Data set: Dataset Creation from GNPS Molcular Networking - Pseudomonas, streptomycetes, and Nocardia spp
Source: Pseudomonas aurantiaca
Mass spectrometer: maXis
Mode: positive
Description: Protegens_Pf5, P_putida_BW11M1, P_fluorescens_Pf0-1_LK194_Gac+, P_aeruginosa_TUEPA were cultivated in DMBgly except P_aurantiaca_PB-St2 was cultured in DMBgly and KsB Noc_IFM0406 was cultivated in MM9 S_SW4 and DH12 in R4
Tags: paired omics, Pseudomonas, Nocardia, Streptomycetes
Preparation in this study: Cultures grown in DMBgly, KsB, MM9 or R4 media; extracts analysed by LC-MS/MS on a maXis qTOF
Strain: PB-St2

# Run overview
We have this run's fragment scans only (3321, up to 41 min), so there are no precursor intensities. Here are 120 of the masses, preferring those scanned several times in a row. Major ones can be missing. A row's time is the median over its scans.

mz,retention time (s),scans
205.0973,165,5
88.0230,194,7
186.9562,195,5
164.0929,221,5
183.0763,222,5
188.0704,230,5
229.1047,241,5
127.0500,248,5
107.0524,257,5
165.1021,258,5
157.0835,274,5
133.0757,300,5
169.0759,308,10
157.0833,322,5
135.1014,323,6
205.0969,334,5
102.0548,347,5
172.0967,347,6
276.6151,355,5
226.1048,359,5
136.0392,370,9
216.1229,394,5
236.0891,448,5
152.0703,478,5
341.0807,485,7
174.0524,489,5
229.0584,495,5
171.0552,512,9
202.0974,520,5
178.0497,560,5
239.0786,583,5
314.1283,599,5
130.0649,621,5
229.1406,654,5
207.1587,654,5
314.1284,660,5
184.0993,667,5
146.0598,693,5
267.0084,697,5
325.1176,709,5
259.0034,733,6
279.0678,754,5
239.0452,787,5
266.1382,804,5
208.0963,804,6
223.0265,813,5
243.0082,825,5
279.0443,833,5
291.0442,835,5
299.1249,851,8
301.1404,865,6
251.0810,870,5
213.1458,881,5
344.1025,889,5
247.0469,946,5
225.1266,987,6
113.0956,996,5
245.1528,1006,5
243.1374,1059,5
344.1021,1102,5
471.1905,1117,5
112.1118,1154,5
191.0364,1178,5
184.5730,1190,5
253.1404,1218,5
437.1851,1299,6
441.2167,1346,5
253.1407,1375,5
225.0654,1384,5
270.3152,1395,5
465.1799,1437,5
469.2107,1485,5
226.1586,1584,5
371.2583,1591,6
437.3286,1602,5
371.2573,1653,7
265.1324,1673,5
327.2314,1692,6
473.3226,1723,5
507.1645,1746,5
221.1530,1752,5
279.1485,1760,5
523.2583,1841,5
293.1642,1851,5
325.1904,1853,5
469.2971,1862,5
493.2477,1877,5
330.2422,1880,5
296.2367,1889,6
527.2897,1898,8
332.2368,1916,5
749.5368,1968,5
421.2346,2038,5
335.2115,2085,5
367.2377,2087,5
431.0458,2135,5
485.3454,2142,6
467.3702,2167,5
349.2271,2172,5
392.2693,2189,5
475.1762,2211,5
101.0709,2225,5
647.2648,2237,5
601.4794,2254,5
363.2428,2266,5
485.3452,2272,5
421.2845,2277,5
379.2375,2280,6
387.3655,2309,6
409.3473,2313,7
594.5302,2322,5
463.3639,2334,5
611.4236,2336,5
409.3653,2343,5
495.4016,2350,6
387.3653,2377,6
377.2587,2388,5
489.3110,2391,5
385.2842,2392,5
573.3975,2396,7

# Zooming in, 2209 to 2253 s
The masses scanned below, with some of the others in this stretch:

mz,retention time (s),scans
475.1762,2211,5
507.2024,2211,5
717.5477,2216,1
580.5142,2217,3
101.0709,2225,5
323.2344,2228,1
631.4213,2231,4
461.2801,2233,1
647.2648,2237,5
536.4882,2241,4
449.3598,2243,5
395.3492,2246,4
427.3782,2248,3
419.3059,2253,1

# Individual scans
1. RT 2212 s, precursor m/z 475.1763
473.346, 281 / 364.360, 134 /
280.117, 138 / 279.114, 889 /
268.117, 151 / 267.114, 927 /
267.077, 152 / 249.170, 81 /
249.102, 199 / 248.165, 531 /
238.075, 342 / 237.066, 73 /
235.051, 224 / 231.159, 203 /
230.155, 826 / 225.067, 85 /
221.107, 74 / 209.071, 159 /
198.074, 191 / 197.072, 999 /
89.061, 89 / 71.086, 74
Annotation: Fragments with one fitting formula: 89.061 C4H9O2+, 71.086 C5H11+. No formula scored well. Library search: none.

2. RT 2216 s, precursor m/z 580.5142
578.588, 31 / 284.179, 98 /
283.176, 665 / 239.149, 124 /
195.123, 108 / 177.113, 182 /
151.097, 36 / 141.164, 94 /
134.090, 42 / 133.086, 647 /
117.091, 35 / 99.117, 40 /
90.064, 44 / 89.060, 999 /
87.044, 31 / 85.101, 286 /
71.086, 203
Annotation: Likely formula C32H66O7 ([M+NH4]+, ion C32H70NO7+). Confidence 0.81. Likely class: Organooxygen compounds.
Possible structures for C32H66O7 [M+NH4]+ (probability): CCCCCCCCCCOCCOCCOCCOCCOCCOCCOCCCCCCCCCC (10%); CCCCCCCCCCCCCCCCCCCCOCCOCCOCCOCCOCCOCCO (in silico) (10%); not listed (80%)

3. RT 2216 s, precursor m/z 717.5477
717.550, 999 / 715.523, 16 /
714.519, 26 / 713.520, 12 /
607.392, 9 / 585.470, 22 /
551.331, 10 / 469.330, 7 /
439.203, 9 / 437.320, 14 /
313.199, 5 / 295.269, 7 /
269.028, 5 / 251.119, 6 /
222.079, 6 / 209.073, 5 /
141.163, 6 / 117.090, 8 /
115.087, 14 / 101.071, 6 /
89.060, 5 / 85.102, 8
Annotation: Fragments with one fitting formula: 115.087 C5H11N2O+, 101.071 C4H9N2O+, 89.060 C4H9O2+, 85.102 C6H13+. Commonly read as 89.060 (polyethylene glycol unit), though other structures fit. No formula scored well. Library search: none.

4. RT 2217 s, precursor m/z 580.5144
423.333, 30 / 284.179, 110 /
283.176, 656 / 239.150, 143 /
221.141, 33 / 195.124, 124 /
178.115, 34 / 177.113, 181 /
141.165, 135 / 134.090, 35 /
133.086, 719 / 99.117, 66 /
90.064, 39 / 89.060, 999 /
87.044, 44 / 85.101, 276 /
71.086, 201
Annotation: Likely formula C32H66O7 ([M+NH4]+, ion C32H70NO7+). Confidence 0.81. Likely class: Organooxygen compounds.
Possible structures for C32H66O7 [M+NH4]+ (probability): CCCCCCCCCCOCCOCCOCCOCCOCCOCCOCCCCCCCCCC (10%); CCCCCCCCCCCCCCCCCCCCOCCOCCOCCOCCOCCOCCO (in silico) (10%); not listed (80%)

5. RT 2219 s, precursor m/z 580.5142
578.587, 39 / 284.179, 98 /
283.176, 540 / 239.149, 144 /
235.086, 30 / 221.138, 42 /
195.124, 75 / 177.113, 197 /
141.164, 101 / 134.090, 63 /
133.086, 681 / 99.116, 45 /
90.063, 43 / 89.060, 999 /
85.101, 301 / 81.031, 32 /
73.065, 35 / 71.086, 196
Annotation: Assigned ions: 283.176 C12H27O7+, 239.149 C10H23O6+, 85.101 C6H13+, 71.086 C5H11+. Likely formula C32H66O7 ([M+NH4]+, ion C32H70NO7+). Confidence 0.81. Likely class: Organooxygen compounds.
Possible structures for C32H66O7 [M+NH4]+ (probability): CCCCCCCCCCOCCOCCOCCOCCOCCOCCOCCCCCCCCCC (10%); CCCCCCCCCCCCCCCCCCCCOCCOCCOCCOCCOCCOCCO (in silico) (10%); not listed (80%)

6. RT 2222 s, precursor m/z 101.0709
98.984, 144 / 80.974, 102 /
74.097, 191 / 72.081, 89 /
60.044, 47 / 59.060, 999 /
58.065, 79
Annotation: Likely formula C4H8N2O ([M+H]+, ion C4H9N2O+). Confidence 0.95.

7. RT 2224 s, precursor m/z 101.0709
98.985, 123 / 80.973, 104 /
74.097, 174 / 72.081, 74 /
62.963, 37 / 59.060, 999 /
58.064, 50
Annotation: Likely formula C4H8N2O ([M+H]+, ion C4H9N2O+). Confidence 0.95.

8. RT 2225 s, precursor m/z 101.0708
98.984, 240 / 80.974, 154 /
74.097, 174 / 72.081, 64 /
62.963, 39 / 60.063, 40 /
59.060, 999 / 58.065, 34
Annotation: Likely formula C4H8N2O ([M+H]+, ion C4H9N2O+). Confidence 0.95.

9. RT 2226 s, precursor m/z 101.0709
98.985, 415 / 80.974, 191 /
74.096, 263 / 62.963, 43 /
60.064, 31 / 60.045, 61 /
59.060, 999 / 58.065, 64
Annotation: Likely formula C4H8N2O ([M+H]+, ion C4H9N2O+). Confidence 0.95.

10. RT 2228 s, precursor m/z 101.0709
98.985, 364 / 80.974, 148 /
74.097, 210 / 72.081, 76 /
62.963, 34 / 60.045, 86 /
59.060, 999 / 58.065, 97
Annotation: Fragments: 60.045 C2H6NO+, 59.060 C2H7N2+, 58.065 C3H8N+. Likely formula C4H8N2O ([M+H]+, ion C4H9N2O+). Confidence 0.95.

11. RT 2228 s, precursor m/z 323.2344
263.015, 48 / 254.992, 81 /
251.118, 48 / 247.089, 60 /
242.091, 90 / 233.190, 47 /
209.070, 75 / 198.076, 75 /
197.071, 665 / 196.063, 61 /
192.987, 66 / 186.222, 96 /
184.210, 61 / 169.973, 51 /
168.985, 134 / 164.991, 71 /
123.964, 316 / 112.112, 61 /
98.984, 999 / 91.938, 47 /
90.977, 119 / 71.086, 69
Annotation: Tentative composition C16H36O4P+.

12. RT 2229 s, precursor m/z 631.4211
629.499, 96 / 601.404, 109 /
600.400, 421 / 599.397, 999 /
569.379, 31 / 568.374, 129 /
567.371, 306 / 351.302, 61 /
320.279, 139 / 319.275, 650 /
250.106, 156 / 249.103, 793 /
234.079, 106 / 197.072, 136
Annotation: Likely formula C38H54N4O4 ([M+H]+, ion C38H55N4O4+). Confidence 0.91.

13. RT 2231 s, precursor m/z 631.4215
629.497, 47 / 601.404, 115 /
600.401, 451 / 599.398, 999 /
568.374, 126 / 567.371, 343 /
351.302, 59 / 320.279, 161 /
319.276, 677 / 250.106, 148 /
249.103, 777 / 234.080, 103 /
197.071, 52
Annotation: Likely formula C38H54N4O4 ([M+H]+, ion C38H55N4O4+). Confidence 0.91.

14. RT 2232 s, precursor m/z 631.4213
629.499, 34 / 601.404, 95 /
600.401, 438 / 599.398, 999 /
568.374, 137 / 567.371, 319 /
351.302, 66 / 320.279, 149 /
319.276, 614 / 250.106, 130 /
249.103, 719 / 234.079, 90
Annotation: Assigned product ions: 599.398 C37H51N4O3+, 567.371 C36H47N4O2+, 319.276 C20H35N2O+, 249.103 C16H13N2O+. Likely formula C38H54N4O4 ([M+H]+, ion C38H55N4O4+). Confidence 0.91.

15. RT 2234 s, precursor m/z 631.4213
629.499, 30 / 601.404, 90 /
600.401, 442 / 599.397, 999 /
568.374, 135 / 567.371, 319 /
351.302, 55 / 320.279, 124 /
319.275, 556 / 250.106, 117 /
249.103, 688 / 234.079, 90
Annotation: Likely formula C38H54N4O4 ([M+H]+, ion C38H55N4O4+). Confidence 0.91.

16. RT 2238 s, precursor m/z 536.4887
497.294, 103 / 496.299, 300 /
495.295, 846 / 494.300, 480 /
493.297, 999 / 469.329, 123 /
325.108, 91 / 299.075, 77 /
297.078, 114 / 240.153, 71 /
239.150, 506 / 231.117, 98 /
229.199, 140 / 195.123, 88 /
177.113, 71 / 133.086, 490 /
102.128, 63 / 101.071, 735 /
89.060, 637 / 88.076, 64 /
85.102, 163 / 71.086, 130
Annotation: Fragments with one fitting formula: 101.071 C4H9N2O+, 89.060 C4H9O2+, 88.076 C4H10NO+, 85.102 C6H13+, 71.086 C5H11+. Commonly read as 89.060 (polyethylene glycol unit), though other structures fit. No formula scored well. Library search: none.

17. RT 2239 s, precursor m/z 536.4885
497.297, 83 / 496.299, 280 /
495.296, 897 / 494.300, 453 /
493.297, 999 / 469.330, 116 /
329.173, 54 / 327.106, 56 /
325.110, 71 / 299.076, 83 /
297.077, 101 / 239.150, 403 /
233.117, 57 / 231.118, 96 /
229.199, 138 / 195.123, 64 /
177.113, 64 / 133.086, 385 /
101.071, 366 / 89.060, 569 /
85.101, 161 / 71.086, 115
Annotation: Fragments with one fitting formula: 101.071 C4H9N2O+, 89.060 C4H9O2+, 85.101 C6H13+, 71.086 C5H11+. Commonly read as 89.060 (polyethylene glycol unit), though other structures fit. No formula scored well. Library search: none.

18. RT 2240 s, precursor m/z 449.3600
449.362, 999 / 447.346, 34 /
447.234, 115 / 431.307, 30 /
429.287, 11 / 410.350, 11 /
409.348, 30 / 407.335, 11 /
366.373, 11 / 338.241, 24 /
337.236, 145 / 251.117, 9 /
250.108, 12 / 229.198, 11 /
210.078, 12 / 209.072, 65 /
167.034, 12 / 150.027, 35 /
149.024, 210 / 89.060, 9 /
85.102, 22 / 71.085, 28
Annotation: The ion is C26H50NaO4+.

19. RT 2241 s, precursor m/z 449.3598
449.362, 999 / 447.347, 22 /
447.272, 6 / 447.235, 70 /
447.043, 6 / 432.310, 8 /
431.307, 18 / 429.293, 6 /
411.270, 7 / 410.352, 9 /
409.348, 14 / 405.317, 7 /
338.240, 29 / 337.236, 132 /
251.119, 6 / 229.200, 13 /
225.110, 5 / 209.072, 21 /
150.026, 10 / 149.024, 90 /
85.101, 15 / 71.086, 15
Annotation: Assigned ions: 337.236 C18H34NaO4+, 225.110 C10H18NaO4+, 85.101 C6H13+, 71.086 C5H11+. [M+Na]+ of C26H50O4; a weak lead is bis (2ethylhexyl) sebacate, CCCCC(CC)COC(=O)CCCCCCCCC(=O)OCC(CC)CCCC or something close to it.

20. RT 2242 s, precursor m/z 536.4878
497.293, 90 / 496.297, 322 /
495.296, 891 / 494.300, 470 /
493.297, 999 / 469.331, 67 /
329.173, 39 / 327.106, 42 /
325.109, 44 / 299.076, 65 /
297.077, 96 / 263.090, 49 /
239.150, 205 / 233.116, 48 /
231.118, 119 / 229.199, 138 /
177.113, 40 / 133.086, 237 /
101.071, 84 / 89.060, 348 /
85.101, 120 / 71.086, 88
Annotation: Fragments with one fitting formula: 101.071 C4H9N2O+, 89.060 C4H9O2+, 85.101 C6H13+, 71.086 C5H11+. Commonly read as 89.060 (polyethylene glycol unit), though other structures fit. No formula scored well. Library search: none.

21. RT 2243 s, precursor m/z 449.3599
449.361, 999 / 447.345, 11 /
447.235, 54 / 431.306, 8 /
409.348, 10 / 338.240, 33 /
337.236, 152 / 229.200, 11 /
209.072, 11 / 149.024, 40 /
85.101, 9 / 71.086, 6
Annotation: [M+Na]+ of C26H50O4; a weak lead is bis (2ethylhexyl) sebacate, CCCCC(CC)COC(=O)CCCCCCCCC(=O)OCC(CC)CCCC or something close to it. Confidence 0.58.
Possible structures for C26H50O4 [M+Na]+ (probability): bis (2ethylhexyl) sebacate, CCCCC(CC)COC(=O)CCCCCCCCC(=O)OCC(CC)CCCC (8%); Dioctyl sebacate, CCCCCCCCOC(=O)CCCCCCCCC(=O)OCCCCCCCC (6%); bis(6-methylheptyl) decanedioate, CC(C)CCCCCOC(=O)CCCCCCCCC(=O)OCCCCCC(C)C (4%); not listed (82%)

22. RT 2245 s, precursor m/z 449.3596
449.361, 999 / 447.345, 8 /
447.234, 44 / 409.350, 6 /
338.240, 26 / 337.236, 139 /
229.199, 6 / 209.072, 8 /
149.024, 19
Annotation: [M+Na]+ of C26H50O4; a weak lead is bis (2ethylhexyl) sebacate, CCCCC(CC)COC(=O)CCCCCCCCC(=O)OCC(CC)CCCC or something close to it. Confidence 0.58.
Possible structures for C26H50O4 [M+Na]+ (probability): bis (2ethylhexyl) sebacate, CCCCC(CC)COC(=O)CCCCCCCCC(=O)OCC(CC)CCCC (8%); Dioctyl sebacate, CCCCCCCCOC(=O)CCCCCCCCC(=O)OCCCCCCCC (6%); bis(6-methylheptyl) decanedioate, CC(C)CCCCCOC(=O)CCCCCCCCC(=O)OCCCCCC(C)C (4%); not listed (82%)

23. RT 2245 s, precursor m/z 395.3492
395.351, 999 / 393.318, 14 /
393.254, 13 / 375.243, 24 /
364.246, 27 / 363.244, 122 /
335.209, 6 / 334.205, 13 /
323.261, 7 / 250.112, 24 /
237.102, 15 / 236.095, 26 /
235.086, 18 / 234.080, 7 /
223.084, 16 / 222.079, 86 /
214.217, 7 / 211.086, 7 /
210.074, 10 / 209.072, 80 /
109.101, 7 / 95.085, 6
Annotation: Fragments with one fitting formula: 109.101 C8H13+, 95.085 C7H11+. No formula scored well. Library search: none.

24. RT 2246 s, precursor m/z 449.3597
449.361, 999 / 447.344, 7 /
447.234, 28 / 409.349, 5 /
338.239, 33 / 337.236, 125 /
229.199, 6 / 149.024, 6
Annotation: [M+Na]+ of C26H50O4; a weak lead is bis (2ethylhexyl) sebacate, CCCCC(CC)COC(=O)CCCCCCCCC(=O)OCC(CC)CCCC or something close to it. Confidence 0.58.
Possible structures for C26H50O4 [M+Na]+ (probability): bis (2ethylhexyl) sebacate, CCCCC(CC)COC(=O)CCCCCCCCC(=O)OCC(CC)CCCC (8%); Dioctyl sebacate, CCCCCCCCOC(=O)CCCCCCCCC(=O)OCCCCCCCC (6%); bis(6-methylheptyl) decanedioate, CC(C)CCCCCOC(=O)CCCCCCCCC(=O)OCCCCCC(C)C (4%); not listed (82%)

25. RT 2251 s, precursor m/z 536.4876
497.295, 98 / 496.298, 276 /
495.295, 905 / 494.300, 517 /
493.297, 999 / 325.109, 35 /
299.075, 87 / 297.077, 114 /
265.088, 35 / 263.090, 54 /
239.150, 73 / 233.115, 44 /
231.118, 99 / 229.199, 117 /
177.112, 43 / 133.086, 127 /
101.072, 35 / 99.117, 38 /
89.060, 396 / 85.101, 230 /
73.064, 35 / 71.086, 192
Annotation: Fragments with one fitting formula: 89.060 C4H9O2+, 85.101 C6H13+, 71.086 C5H11+. Commonly read as 89.060 (polyethylene glycol unit), though other structures fit. No formula scored well. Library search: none.

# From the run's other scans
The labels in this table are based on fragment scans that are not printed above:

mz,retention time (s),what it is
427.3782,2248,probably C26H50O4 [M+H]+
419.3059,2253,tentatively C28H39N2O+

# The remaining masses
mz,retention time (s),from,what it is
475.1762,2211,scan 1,unknown
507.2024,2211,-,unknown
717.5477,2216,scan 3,unknown
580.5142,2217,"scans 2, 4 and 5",probably C32H66O7 [M+NH4]+
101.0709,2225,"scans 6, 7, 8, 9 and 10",probably C4H8N2O [M+H]+
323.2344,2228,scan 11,tentatively C16H36O4P+
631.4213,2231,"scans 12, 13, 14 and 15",probably C38H54N4O4 [M+H]+
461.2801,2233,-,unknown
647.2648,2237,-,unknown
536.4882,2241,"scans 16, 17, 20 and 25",unknown
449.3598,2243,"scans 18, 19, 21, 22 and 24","tentatively bis (2ethylhexyl) sebacate or an isomer, C26H50O4 [M+Na]+, usually a lab contaminant"
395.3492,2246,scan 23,unknown